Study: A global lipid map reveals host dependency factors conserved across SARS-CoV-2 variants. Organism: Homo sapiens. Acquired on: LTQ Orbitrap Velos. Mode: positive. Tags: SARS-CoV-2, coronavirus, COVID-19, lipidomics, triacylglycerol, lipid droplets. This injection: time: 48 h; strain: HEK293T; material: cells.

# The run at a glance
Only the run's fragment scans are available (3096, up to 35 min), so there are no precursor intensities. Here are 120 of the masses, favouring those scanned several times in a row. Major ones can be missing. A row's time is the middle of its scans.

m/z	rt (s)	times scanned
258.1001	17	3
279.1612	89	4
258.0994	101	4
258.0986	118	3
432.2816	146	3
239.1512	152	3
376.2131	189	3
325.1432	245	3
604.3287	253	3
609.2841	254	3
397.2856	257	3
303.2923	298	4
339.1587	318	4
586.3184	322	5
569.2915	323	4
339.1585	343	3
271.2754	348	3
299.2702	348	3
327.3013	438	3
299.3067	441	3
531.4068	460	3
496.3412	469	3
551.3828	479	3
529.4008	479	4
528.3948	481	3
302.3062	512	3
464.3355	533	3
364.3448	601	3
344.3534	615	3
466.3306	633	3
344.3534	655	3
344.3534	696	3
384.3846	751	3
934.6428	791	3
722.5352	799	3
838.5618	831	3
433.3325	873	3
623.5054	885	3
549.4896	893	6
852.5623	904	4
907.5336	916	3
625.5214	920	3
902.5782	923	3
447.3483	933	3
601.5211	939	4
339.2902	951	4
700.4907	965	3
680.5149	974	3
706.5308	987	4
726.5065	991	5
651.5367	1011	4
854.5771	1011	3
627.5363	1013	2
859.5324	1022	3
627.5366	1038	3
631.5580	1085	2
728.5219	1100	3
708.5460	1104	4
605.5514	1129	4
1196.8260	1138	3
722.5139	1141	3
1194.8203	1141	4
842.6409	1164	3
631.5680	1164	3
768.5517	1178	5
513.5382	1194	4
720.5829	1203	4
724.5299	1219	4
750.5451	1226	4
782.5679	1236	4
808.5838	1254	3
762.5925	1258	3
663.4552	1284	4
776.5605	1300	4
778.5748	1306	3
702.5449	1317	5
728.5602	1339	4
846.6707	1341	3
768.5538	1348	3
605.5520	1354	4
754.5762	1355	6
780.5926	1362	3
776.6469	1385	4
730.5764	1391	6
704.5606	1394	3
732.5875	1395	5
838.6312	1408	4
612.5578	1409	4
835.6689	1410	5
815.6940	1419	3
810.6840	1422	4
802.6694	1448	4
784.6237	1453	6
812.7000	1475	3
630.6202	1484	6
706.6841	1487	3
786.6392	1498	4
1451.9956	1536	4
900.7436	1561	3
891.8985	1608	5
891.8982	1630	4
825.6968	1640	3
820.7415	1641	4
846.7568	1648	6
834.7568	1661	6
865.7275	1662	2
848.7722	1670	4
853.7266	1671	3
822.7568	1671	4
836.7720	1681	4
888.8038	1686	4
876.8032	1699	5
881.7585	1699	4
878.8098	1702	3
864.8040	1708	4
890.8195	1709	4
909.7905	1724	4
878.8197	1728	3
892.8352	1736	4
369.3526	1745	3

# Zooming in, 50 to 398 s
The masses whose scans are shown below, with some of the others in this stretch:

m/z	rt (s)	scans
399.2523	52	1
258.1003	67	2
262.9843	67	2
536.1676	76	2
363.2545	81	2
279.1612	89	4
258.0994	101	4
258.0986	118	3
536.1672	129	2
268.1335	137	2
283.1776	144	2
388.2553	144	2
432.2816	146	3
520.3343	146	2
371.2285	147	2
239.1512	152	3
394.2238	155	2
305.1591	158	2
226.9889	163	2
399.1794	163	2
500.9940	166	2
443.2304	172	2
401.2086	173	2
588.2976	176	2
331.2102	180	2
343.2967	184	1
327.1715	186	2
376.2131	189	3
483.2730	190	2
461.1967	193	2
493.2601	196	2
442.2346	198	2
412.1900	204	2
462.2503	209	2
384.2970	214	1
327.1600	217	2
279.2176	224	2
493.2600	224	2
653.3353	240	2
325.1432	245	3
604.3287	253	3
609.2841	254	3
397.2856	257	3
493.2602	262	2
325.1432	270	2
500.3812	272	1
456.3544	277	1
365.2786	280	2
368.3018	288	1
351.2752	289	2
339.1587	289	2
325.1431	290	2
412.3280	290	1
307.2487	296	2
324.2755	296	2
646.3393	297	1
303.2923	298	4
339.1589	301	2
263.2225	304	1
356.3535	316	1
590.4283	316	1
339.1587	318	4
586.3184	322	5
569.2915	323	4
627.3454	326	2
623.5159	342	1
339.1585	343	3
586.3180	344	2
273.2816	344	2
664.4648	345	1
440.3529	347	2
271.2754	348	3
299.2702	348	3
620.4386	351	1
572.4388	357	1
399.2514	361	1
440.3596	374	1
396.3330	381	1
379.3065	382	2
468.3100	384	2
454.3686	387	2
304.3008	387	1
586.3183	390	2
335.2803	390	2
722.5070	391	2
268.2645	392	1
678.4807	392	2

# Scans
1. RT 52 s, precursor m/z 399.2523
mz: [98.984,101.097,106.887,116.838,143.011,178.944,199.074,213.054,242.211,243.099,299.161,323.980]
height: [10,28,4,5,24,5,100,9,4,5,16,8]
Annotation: Likely Tri(butoxyethyl)phosphate, CCCCOCCOP(=O)(OCCOCCCC)OCCOCCCC (C18H39O7P, [M+H]+). Confidence 0.89.
Structure candidates for C18H39O7P [M+H]+, most likely first:
  89% Tri(butoxyethyl)phosphate, CCCCOCCOP(=O)(OCCOCCCC)OCCOCCCC
  11% something else
Annotated peaks:
  199.074 C6H16O5P+
  143.011 C2H8O5P+
  101.097 C6H13O+
  98.984 H4O4P+

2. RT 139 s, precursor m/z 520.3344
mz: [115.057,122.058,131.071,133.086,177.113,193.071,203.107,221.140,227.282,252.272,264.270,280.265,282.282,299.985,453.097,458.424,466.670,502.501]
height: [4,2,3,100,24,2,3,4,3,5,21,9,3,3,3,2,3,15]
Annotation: Composition C22H50NO12+; not identified further. Confidence 0.99.
Annotated peaks:
  280.265 C18H34NO+
  264.270 C18H34N+
  177.113 C8H17O4+
  133.086 C6H13O3+

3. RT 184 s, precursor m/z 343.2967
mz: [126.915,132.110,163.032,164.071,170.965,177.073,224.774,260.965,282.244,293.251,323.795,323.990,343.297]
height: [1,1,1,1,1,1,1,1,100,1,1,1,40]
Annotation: Composition C19H39N2O3+; not identified further. Confidence 0.92.
Annotated peaks:
  343.297 C19H39N2O3+ (precursor)
  282.244 C17H32NO2+ (C2H7NO lost)

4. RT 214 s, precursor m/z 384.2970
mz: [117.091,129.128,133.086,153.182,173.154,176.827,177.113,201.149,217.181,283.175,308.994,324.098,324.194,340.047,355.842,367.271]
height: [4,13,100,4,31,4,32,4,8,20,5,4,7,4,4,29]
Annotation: Ion C18H42NO7+, likely [M+NH4]+ of C18H38O7; structure open. Confidence 0.98.
Structure candidates for C18H38O7 [M+NH4]+, most likely first:
  43% CCCCCCOCCOCCOCCOCCOCCOCCO
  8% CCC(C)CCOCCOCCOCCOCCOCCOCCO
  49% something else
Annotated peaks:
  367.271 C18H39O7+ (NH3 lost)
  283.175 C12H27O7+ (C6H15N lost)
  201.149 C11H21O3+
  177.113 C8H17O4+
  173.154 C10H21O2+
  133.086 C6H13O3+
  129.128 C8H17O+
  117.091 C6H13O2+

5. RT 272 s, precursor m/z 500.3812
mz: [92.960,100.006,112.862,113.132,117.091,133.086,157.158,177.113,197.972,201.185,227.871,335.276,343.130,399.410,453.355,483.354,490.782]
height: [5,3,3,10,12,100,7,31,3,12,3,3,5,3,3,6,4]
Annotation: Ion C24H54NO9+, likely [M+NH4]+ of C24H50O9; structure open. Confidence 0.97.
Structure candidates for C24H50O9 [M+NH4]+, most likely first:
  47% CCCCCCCCOCCOCCOCCOCCOCCOCCOCCOCCO
  9% CCCCC(CC)COCCOCCOCCOCCOCCOCCOCCOCCO
  44% something else
Annotated peaks:
  483.354 C24H51O9+ (NH3 lost)
  201.185 C12H25O2+
  177.113 C8H17O4+
  157.158 C10H21O+
  133.086 C6H13O3+
  117.091 C6H13O2+
  113.132 C8H17+

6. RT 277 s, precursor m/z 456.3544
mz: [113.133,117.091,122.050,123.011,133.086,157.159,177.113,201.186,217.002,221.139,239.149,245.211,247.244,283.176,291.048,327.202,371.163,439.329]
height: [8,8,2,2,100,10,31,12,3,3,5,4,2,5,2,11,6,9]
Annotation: Ion C22H50NO8+, likely [M+NH4]+ of C22H46O8; structure open. Confidence 1.00. Likely class: Organooxygen compounds.
Annotated peaks:
  439.329 C22H47O8+ (NH3 lost)
  327.202 C14H31O8+ (C8H19N lost)
  283.176 C12H27O7+ (C10H23NO lost)
  245.211 C14H29O3+
  239.149 C10H23O6+
  201.186 C12H25O2+
  177.113 C8H17O4+
  157.159 C10H21O+
  133.086 C6H13O3+
  117.091 C6H13O2+
  113.133 C8H17+

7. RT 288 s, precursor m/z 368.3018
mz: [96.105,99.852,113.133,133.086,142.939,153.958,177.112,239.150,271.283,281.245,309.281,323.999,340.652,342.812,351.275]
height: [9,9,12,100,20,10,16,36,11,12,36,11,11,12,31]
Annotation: Composition C18H42NO6+; not identified further. Another ion of the same compound would help confirm this. Confidence 0.94.
Annotated peaks:
  351.275 C18H39O6+ (NH3 lost)
  239.150 C10H23O6+ (C8H19N lost)
  177.112 C8H17O4+
  133.086 C6H13O3+
  113.133 C8H17+

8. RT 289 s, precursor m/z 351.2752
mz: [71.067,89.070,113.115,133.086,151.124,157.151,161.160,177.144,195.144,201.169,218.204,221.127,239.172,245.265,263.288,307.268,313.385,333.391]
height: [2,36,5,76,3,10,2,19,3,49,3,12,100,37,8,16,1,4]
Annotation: Composition C18H39O6+; not identified further. This scan alone may not settle the call. Much of the strong signal is not assigned to this ion.

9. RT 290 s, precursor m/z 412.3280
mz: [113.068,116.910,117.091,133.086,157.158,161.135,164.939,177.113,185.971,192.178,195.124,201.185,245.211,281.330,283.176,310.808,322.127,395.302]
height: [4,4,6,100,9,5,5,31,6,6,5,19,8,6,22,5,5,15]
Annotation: Tentatively CCCCCCCCOCCOCCOCCOCCOCCOCCO (C20H42O7, [M+NH4]+). Confidence 0.53.
Structure candidates for C20H42O7 [M+NH4]+, most likely first:
  53% CCCCCCCCOCCOCCOCCOCCOCCOCCO
  47% something else
Annotated peaks:
  395.302 C20H43O7+ (NH3 lost)
  283.176 C12H27O7+ (C8H19N lost)
  201.185 C12H25O2+
  195.124 C8H19O5+
  177.113 C8H17O4+
  157.158 C10H21O+
  133.086 C6H13O3+
  117.091 C6H13O2+

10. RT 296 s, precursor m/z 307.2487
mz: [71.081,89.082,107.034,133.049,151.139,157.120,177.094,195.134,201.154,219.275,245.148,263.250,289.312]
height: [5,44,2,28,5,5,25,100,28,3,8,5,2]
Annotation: Composition C16H35O5+; not identified further. This scan alone may not settle the call. Much of the strong signal is not assigned to this ion.

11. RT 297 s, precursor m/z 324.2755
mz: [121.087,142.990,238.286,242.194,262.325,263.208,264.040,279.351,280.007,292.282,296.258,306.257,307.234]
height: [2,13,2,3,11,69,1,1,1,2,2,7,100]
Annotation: Composition C16H38NO5+; not identified further. Another ion of the same compound would help confirm this.

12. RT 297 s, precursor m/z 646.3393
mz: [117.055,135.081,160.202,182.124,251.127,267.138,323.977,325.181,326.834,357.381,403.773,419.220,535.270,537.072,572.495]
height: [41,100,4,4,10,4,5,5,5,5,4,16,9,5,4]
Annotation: Small ions: 135.081 C9H11O+, 117.055 C5H9O3+.

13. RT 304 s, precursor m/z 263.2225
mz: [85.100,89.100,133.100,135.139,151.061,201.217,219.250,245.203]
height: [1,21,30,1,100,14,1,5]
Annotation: Composition C14H31O4+; not identified further. This scan alone may not settle the call. Much of the strong signal is not assigned to this ion.

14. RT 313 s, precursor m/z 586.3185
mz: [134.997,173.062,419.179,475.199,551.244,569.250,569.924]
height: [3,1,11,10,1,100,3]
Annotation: Composition C36H44NO6+; not identified further. This scan alone may not settle the call. Much of the strong signal is not assigned to this ion.

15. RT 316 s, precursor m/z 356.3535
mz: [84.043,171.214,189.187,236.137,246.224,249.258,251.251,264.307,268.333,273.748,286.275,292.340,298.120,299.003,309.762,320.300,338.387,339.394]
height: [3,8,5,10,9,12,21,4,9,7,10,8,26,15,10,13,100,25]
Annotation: Best ion formula, uncertain: C22H46NO2+. Much of the strong signal is not assigned to this ion.

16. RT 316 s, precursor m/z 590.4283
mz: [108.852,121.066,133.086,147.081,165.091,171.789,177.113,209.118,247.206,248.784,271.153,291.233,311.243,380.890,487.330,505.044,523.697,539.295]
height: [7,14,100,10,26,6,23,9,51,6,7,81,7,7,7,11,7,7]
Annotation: Tentatively CCCCCCCCCc1ccc(OCCOCCOCCOCCOCCOCCOCCOCCO)cc1 or a related isomer (C31H56O9, [M+NH4]+). Confidence 0.52.
Structure candidates for C31H56O9 [M+NH4]+, most likely first:
  29% CCCCCCCCCc1ccc(OCCOCCOCCOCCOCCOCCOCCOCCO)cc1
  4% CCC(C)CCC(CC)c1ccc(OCCOCCOCCOCCOCCOCCOCCOCCO)cc1
  4% CCCCCCC(C)(C)c1ccc(OCCOCCOCCOCCOCCOCCOCCOCCO)cc1
  3% CCCCC(CCCC)c1ccc(OCCOCCOCCOCCOCCOCCOCCOCCO)cc1
  60% something else
Annotated peaks:
  291.233 C19H31O2+
  247.206 C17H27O+
  209.118 C12H17O3+
  165.091 C10H13O2+
  147.081 C10H11O+
  121.066 C8H9O+

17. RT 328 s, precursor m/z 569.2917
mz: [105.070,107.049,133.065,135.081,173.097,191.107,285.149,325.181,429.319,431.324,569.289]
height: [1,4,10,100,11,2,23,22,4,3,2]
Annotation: Tentatively CC(C)(c1ccc(O)cc1)c1ccc(OCC(O)COc2ccc(C(C)(C)c3ccc(OCC4CO4)cc3)cc2)cc1 or a related isomer (C36H40O6, [M+H]+). Confidence 0.51.
Annotated peaks:
  569.289 C36H41O6+ (precursor)
  325.181 C21H25O3+
  285.149 C18H21O3+
  173.097 C12H13O+
  135.081 C9H11O+
  133.065 C9H9O+

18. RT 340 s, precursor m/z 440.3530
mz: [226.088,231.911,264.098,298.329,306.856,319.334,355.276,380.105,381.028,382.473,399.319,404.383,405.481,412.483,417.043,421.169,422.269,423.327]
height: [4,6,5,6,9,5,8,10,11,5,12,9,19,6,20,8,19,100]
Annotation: Best ion formula, uncertain: C29H46NO2+. Confidence 0.60.
Annotated peaks:
  423.327 C29H43O2+ (NH3 lost)

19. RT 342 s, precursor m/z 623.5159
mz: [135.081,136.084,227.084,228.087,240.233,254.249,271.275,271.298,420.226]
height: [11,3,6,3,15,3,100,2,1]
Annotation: Ranked ion formulas (unconfirmed): C40H67N2O3+ 0.86. If right, neutral C40H66N2O3, [M+H]+. Under C40H67N2O3+: fragments: 271.275 C16H35N2O+, 240.233 C15H30NO+, 135.081 C9H11O+.

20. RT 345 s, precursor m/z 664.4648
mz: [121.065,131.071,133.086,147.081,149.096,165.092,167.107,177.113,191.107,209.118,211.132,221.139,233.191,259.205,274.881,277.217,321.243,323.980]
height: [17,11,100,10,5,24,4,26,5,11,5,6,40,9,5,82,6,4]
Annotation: Ion C34H66NO11+, likely [M+NH4]+ of C34H62O11; structure open. Confidence 0.96.
Structure candidates for C34H62O11 [M+NH4]+, most likely first:
  47% Oxtoxynol-10, CC(C)(C)CC(C)(C)c1ccc(OCCOCCOCCOCCOCCOCCOCCOCCOCCOCCO)cc1
  9% CCCCCCCCc1ccc(OCCOCCOCCOCCOCCOCCOCCOCCOCCOCCO)cc1
  3% CCCCCC(C)(C)c1ccc(OCCOCCOCCOCCOCCOCCOCCOCCOCCOCCO)cc1
  41% something else
Annotated peaks:
  321.243 C20H33O3+
  277.217 C18H29O2+
  233.191 C16H25O+
  221.139 C10H21O5+
  209.118 C12H17O3+
  191.107 C12H15O2+
  177.113 C8H17O4+
  165.092 C10H13O2+
  149.096 C10H13O+
  147.081 C10H11O+
  133.086 C6H13O3+
  131.071 C6H11O3+
  121.065 C8H9O+

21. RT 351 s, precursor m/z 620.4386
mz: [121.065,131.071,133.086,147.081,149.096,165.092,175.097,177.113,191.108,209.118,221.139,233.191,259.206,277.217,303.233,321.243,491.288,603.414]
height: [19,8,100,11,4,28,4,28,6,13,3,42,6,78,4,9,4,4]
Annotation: Ion C32H62NO10+, likely [M+NH4]+ of C32H58O10; structure open. Confidence 1.00.
Structure candidates for C32H58O10 [M+NH4]+, most likely first:
  44% Igepal CA, CC(C)(C)CC(C)(C)c1ccc(OCCOCCOCCOCCOCCOCCOCCOCCOCCO)cc1
  14% CCCCCCCCc1ccc(OCCOCCOCCOCCOCCOCCOCCOCCOCCO)cc1
  42% something else
Annotated peaks:
  603.414 C32H59O10+ (NH3 lost)
  491.288 C24H43O10+ (C8H19N lost)
  321.243 C20H33O3+
  303.233 C20H31O2+
  277.217 C18H29O2+
  259.206 C18H27O+
  233.191 C16H25O+
  209.118 C12H17O3+
  191.108 C12H15O2+
  177.113 C8H17O4+
  175.097 C8H15O4+
  165.092 C10H13O2+
  149.096 C10H13O+
  147.081 C10H11O+
  133.086 C6H13O3+
  131.071 C6H11O3+
  121.065 C8H9O+

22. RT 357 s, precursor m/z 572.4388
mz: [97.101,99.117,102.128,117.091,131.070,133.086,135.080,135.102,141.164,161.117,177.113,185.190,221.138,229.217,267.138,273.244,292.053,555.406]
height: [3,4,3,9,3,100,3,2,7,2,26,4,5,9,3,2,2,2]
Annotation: Ion C28H62NO10+, likely [M+NH4]+ of C28H58O10; structure open. Confidence 0.98.
Structure candidates for C28H58O10 [M+NH4]+, most likely first:
  50% CCCCCCCCCCOCCOCCOCCOCCOCCOCCOCCOCCOCCO
  5% CC(C)CCCCCCCOCCOCCOCCOCCOCCOCCOCCOCCOCCO
  45% something else
Annotated peaks:
  229.217 C14H29O2+
  221.138 C10H21O5+
  185.190 C12H25O+
  177.113 C8H17O4+
  141.164 C10H21+
  133.086 C6H13O3+
  117.091 C6H13O2+

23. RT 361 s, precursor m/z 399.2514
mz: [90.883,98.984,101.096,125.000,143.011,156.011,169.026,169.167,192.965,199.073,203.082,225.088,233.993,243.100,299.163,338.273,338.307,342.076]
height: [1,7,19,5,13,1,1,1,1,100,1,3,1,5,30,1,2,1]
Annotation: Level 2: Tri(butoxyethyl)phosphate | C18H39O7P | [M+H]+ | O(CCOCCCC)P(=O)(OCCOCCCC)OCCOCCCC.
Annotated peaks:
  299.163 C12H28O6P+ (C6H12O lost)
  243.100 C8H20O6P+ (C10H20O lost)
  199.073 C6H16O5P+
  143.011 C2H8O5P+
  125.000 C2H6O4P+
  101.096 C6H13O+
  98.984 H4O4P+

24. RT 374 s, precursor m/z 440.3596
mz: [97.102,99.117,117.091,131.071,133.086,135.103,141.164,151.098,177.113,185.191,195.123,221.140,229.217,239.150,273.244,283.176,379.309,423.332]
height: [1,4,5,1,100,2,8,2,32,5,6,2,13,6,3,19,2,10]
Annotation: Ion C22H50NO7+, likely [M+NH4]+ of C22H46O7; structure open. Confidence 1.00.
Structure candidates for C22H46O7 [M+NH4]+, most likely first:
  48% CCCCCCCCCCOCCOCCOCCOCCOCCOCCO
  5% CC(C)CCCCCCCOCCOCCOCCOCCOCCOCCO
  47% something else
Annotated peaks:
  423.332 C22H47O7+ (NH3 lost)
  283.176 C12H27O7+ (C10H23N lost)
  239.150 C10H23O6+
  229.217 C14H29O2+
  195.123 C8H19O5+
  185.191 C12H25O+
  177.113 C8H17O4+
  141.164 C10H21+
  133.086 C6H13O3+
  117.091 C6H13O2+

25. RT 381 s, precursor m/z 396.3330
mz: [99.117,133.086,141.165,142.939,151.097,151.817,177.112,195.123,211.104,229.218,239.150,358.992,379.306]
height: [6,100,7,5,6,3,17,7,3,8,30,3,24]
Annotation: Ion C20H46NO6+, likely [M+NH4]+ of C20H42O6; structure open. Confidence 0.99.
Structure candidates for C20H42O6 [M+NH4]+, most likely first:
  46% 2-[2-[2-[2-(2-decoxyethoxy)ethoxy]ethoxy]ethoxy]ethanol, CCCCCCCCCCOCCOCCOCCOCCOCCO
  5% CCCCCC(C)CCCOCCOCCOCCOCCOCCO
  5% CCCCCCC(C)CCOCCOCCOCCOCCOCCO
  4% CC(C)CCCCCCCOCCOCCOCCOCCOCCO
  3% CCCCCCCC(C)COCCOCCOCCOCCOCCO
  37% something else
Annotated peaks:
  379.306 C20H43O6+ (NH3 lost)
  239.150 C10H23O6+ (C10H23N lost)
  195.123 C8H19O5+
  177.112 C8H17O4+
  151.097 C6H15O4+
  141.165 C10H21+
  133.086 C6H13O3+
  99.117 C7H15+

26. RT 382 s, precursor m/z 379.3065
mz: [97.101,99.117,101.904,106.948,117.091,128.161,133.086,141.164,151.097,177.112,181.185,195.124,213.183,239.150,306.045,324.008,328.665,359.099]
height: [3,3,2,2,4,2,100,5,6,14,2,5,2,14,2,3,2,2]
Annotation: Elutes with scan 25, and together they fit one molecule, C20H42O6, as [M+NH4]+ there and [M+H]+ here. Tentatively 2-[2-[2-[2-(2-decoxyethoxy)ethoxy]ethoxy]ethoxy]ethanol, CCCCCCCCCCOCCOCCOCCOCCOCCO or a related isomer (C20H42O6, [M+H]+). Confidence 0.58.
Annotated peaks:
  239.150 C10H23O6+ (C10H20 lost)
  195.124 C8H19O5+ (C12H24O lost)
  177.112 C8H17O4+
  151.097 C6H15O4+
  141.164 C10H21+
  133.086 C6H13O3+
  117.091 C6H13O2+

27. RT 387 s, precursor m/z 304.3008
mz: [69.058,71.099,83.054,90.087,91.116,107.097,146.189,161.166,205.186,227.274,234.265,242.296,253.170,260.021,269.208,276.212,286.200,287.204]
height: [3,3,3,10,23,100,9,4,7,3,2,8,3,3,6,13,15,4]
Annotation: Best ion formula, uncertain: C21H38N+. This scan alone may not settle the call. Much of the strong signal is not assigned to this ion.

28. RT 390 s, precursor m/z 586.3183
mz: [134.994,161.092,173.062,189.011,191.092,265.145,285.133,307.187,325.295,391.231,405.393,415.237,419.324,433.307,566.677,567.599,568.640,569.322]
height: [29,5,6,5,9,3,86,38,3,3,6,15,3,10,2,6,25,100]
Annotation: Composition C36H44NO6+; not identified further. This scan alone may not settle the call. Much of the strong signal is not assigned to this ion.

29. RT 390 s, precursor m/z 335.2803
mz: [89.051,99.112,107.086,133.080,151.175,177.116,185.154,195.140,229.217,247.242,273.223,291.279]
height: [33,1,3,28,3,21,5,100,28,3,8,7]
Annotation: Composition C18H39O5+; not identified further. This scan alone may not settle the call. Much of the strong signal is not assigned to this ion.

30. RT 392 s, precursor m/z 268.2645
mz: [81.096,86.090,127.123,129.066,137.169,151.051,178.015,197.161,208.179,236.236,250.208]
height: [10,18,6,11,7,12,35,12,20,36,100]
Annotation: Best ion formula, uncertain: C17H34NO+. This scan alone may not settle the call. Much of the strong signal is not assigned to this ion.

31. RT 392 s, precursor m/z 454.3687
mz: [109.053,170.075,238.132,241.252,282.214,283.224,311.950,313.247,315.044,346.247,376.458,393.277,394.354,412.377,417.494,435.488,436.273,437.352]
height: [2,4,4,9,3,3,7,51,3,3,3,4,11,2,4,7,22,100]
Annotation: Best ion formula, uncertain: C30H48NO2+. This scan alone may not settle the call. Much of the strong signal is not assigned to this ion.

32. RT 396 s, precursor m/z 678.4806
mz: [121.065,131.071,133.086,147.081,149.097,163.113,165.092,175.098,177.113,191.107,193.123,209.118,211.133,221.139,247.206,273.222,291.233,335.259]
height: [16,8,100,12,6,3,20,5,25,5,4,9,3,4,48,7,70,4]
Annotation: Tentatively CCCCCCCCCc1ccc(OCCOCCOCCOCCOCCOCCOCCOCCOCCOCCO)cc1 or a related isomer (C35H64O11, [M+NH4]+). Confidence 0.53. Likely class: Phenol ethers.
Structure candidates for C35H64O11 [M+NH4]+, most likely first:
  34% CCCCCCCCCc1ccc(OCCOCCOCCOCCOCCOCCOCCOCCOCCOCCO)cc1
  6% CC(C)CC(C)CC(C)c1ccc(OCCOCCOCCOCCOCCOCCOCCOCCOCCOCCO)cc1
  6% CCC(C)CCC(CC)c1ccc(OCCOCCOCCOCCOCCOCCOCCOCCOCCOCCO)cc1
  4% CCCCCCC(C)(C)c1ccc(OCCOCCOCCOCCOCCOCCOCCOCCOCCOCCO)cc1
  3% CC(C)CCCCCCc1ccc(OCCOCCOCCOCCOCCOCCOCCOCCOCCOCCO)cc1
  47% something else
Annotated peaks:
  335.259 C21H35O3+
  291.233 C19H31O2+
  273.222 C19H29O+
  247.206 C17H27O+
  209.118 C12H17O3+
  191.107 C12H15O2+
  177.113 C8H17O4+
  175.098 C8H15O4+
  165.092 C10H13O2+
  149.097 C10H13O+
  147.081 C10H11O+
  133.086 C6H13O3+
  131.071 C6H11O3+
  121.065 C8H9O+

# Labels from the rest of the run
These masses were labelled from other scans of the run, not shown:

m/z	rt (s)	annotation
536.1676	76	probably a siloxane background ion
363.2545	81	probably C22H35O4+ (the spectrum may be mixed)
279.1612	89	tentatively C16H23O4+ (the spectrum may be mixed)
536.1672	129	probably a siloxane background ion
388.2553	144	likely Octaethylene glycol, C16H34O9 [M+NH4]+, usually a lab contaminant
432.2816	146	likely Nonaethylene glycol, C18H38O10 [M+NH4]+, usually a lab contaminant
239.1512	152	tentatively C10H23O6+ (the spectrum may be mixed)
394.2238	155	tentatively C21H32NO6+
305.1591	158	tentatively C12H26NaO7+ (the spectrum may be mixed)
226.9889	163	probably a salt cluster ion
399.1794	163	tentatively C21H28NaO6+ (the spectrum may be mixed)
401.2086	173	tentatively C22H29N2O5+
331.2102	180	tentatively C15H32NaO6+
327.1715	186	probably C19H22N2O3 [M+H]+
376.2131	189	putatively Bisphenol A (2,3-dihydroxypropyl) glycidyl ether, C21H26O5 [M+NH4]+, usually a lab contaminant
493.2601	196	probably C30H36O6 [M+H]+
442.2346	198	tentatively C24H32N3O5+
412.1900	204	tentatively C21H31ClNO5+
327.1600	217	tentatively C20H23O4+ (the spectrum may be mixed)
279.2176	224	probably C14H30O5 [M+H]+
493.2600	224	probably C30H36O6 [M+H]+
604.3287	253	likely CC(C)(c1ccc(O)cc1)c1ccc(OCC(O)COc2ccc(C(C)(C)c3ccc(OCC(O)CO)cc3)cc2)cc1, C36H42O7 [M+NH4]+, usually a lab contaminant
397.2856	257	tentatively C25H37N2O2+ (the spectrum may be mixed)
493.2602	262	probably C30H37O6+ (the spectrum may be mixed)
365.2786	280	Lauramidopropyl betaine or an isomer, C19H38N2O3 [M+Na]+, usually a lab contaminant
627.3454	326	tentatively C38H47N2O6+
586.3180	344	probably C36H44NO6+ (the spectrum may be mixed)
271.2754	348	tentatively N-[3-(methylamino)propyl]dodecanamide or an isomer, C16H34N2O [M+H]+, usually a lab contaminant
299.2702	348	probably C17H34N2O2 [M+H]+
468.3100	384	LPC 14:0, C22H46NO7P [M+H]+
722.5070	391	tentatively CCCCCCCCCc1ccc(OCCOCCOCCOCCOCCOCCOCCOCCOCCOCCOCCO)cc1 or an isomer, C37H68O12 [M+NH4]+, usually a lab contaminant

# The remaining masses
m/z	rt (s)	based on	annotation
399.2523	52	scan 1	likely Tri(butoxyethyl)phosphate, C18H39O7P [M+H]+, usually a lab contaminant
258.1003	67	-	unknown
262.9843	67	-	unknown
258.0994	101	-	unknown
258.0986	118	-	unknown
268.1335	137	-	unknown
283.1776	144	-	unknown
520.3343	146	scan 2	C22H50NO12+
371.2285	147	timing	probably [M+H]+ of the molecule that gives 388.2553 (likely Octaethylene glycol), usually a lab contaminant
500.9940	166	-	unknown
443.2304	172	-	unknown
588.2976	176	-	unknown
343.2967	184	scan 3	C19H39N2O3+
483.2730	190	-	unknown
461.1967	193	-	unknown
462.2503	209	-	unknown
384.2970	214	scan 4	probably C18H38O7 [M+NH4]+
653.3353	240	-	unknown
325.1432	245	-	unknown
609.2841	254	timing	probably [M+Na]+ of the molecule that gives 604.3287 (C36H42O7), usually a lab contaminant
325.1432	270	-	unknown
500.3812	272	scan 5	probably C24H50O9 [M+NH4]+, in a PEG-type series, so probably a contaminant
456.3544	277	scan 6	probably C22H46O8 [M+NH4]+, in a PEG-type series, so probably a contaminant
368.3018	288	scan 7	probably C18H42NO6+, in a PEG-type series, so probably a contaminant
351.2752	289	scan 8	probably C18H39O6+ (the spectrum may be mixed)
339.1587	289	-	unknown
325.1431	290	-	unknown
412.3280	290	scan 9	tentatively CCCCCCCCOCCOCCOCCOCCOCCOCCO, C20H42O7 [M+NH4]+, usually a lab contaminant
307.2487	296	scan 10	probably C16H35O5+ (the spectrum may be mixed)
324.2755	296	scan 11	probably C16H38NO5+, in a PEG-type series, so probably a contaminant
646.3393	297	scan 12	unknown
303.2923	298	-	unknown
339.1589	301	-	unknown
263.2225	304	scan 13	probably C14H31O4+ (the spectrum may be mixed)
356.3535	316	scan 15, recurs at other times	tentatively C22H46NO2+ (the spectrum may be mixed) (perhaps background, or a peak's tail)
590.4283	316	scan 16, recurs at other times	tentatively CCCCCCCCCc1ccc(OCCOCCOCCOCCOCCOCCOCCOCCO)cc1 or an isomer, C31H56O9 [M+NH4]+, usually a lab contaminant (perhaps background, or a peak's tail)
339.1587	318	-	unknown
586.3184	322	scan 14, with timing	probably [M+NH4]+ of the molecule that gives 569.2915 (C36H40O6), usually a lab contaminant
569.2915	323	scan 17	tentatively CC(C)(c1ccc(O)cc1)c1ccc(OCC(O)COc2ccc(C(C)(C)c3ccc(OCC4CO4)cc3)cc2)cc1 or an isomer, C36H40O6 [M+H]+, usually a lab contaminant
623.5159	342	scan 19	unknown
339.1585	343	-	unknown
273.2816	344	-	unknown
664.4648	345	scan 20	probably C34H62O11 [M+NH4]+, in a PEG-type series, so probably a contaminant
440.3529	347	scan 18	tentatively C29H46NO2+
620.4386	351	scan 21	probably C32H58O10 [M+NH4]+, in a PEG-type series, so probably a contaminant
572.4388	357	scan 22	probably C28H58O10 [M+NH4]+, in a PEG-type series, so probably a contaminant
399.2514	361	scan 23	putatively Tri(butoxyethyl)phosphate, C18H39O7P [M+H]+, usually a lab contaminant
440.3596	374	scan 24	probably C22H46O7 [M+NH4]+, in a PEG-type series, so probably a contaminant
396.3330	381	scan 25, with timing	probably [M+NH4]+ of the molecule that gives 379.3065 (C20H42O6), usually a lab contaminant
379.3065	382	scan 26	tentatively 2-[2-[2-[2-(2-decoxyethoxy)ethoxy]ethoxy]ethoxy]ethanol or an isomer, C20H42O6 [M+H]+, usually a lab contaminant
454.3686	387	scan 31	tentatively C30H48NO2+ (the spectrum may be mixed)
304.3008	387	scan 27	tentatively C21H38N+ (the spectrum may be mixed)
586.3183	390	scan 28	probably C36H44NO6+ (the spectrum may be mixed)
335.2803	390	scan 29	probably C18H39O5+ (the spectrum may be mixed)
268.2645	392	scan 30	tentatively C17H34NO+ (the spectrum may be mixed)
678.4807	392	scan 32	tentatively CCCCCCCCCc1ccc(OCCOCCOCCOCCOCCOCCOCCOCCOCCOCCO)cc1 or an isomer, C35H64O11 [M+NH4]+, usually a lab contaminant

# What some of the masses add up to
- At 144 s, 2 masses probably come from one molecule, likely Octaethylene glycol (C16H34O9), usually a lab contaminant: 388.2553 [M+NH4]+ and 371.2285 [M+H]+.
- At 253 s, 2 masses probably come from one molecule, likely CC(C)(c1ccc(O)cc1)c1ccc(OCC(O)COc2ccc(C(C)(C)c3ccc(OCC(O)CO)cc3)cc2)cc1 (C36H42O7), usually a lab contaminant: 604.3287 [M+NH4]+ and 609.2841 [M+Na]+.
- At 323 s, 2 masses probably come from one molecule, tentatively CC(C)(c1ccc(O)cc1)c1ccc(OCC(O)COc2ccc(C(C)(C)c3ccc(OCC4CO4)cc3)cc2)cc1 or an isomer (C36H40O6), usually a lab contaminant: 569.2915 [M+H]+ and 586.3184 [M+NH4]+.
- At 382 s, 2 masses probably come from one molecule, tentatively 2-[2-[2-[2-(2-decoxyethoxy)ethoxy]ethoxy]ethoxy]ethanol or an isomer (C20H42O6), usually a lab contaminant: 379.3065 [M+H]+ and 396.3330 [M+NH4]+.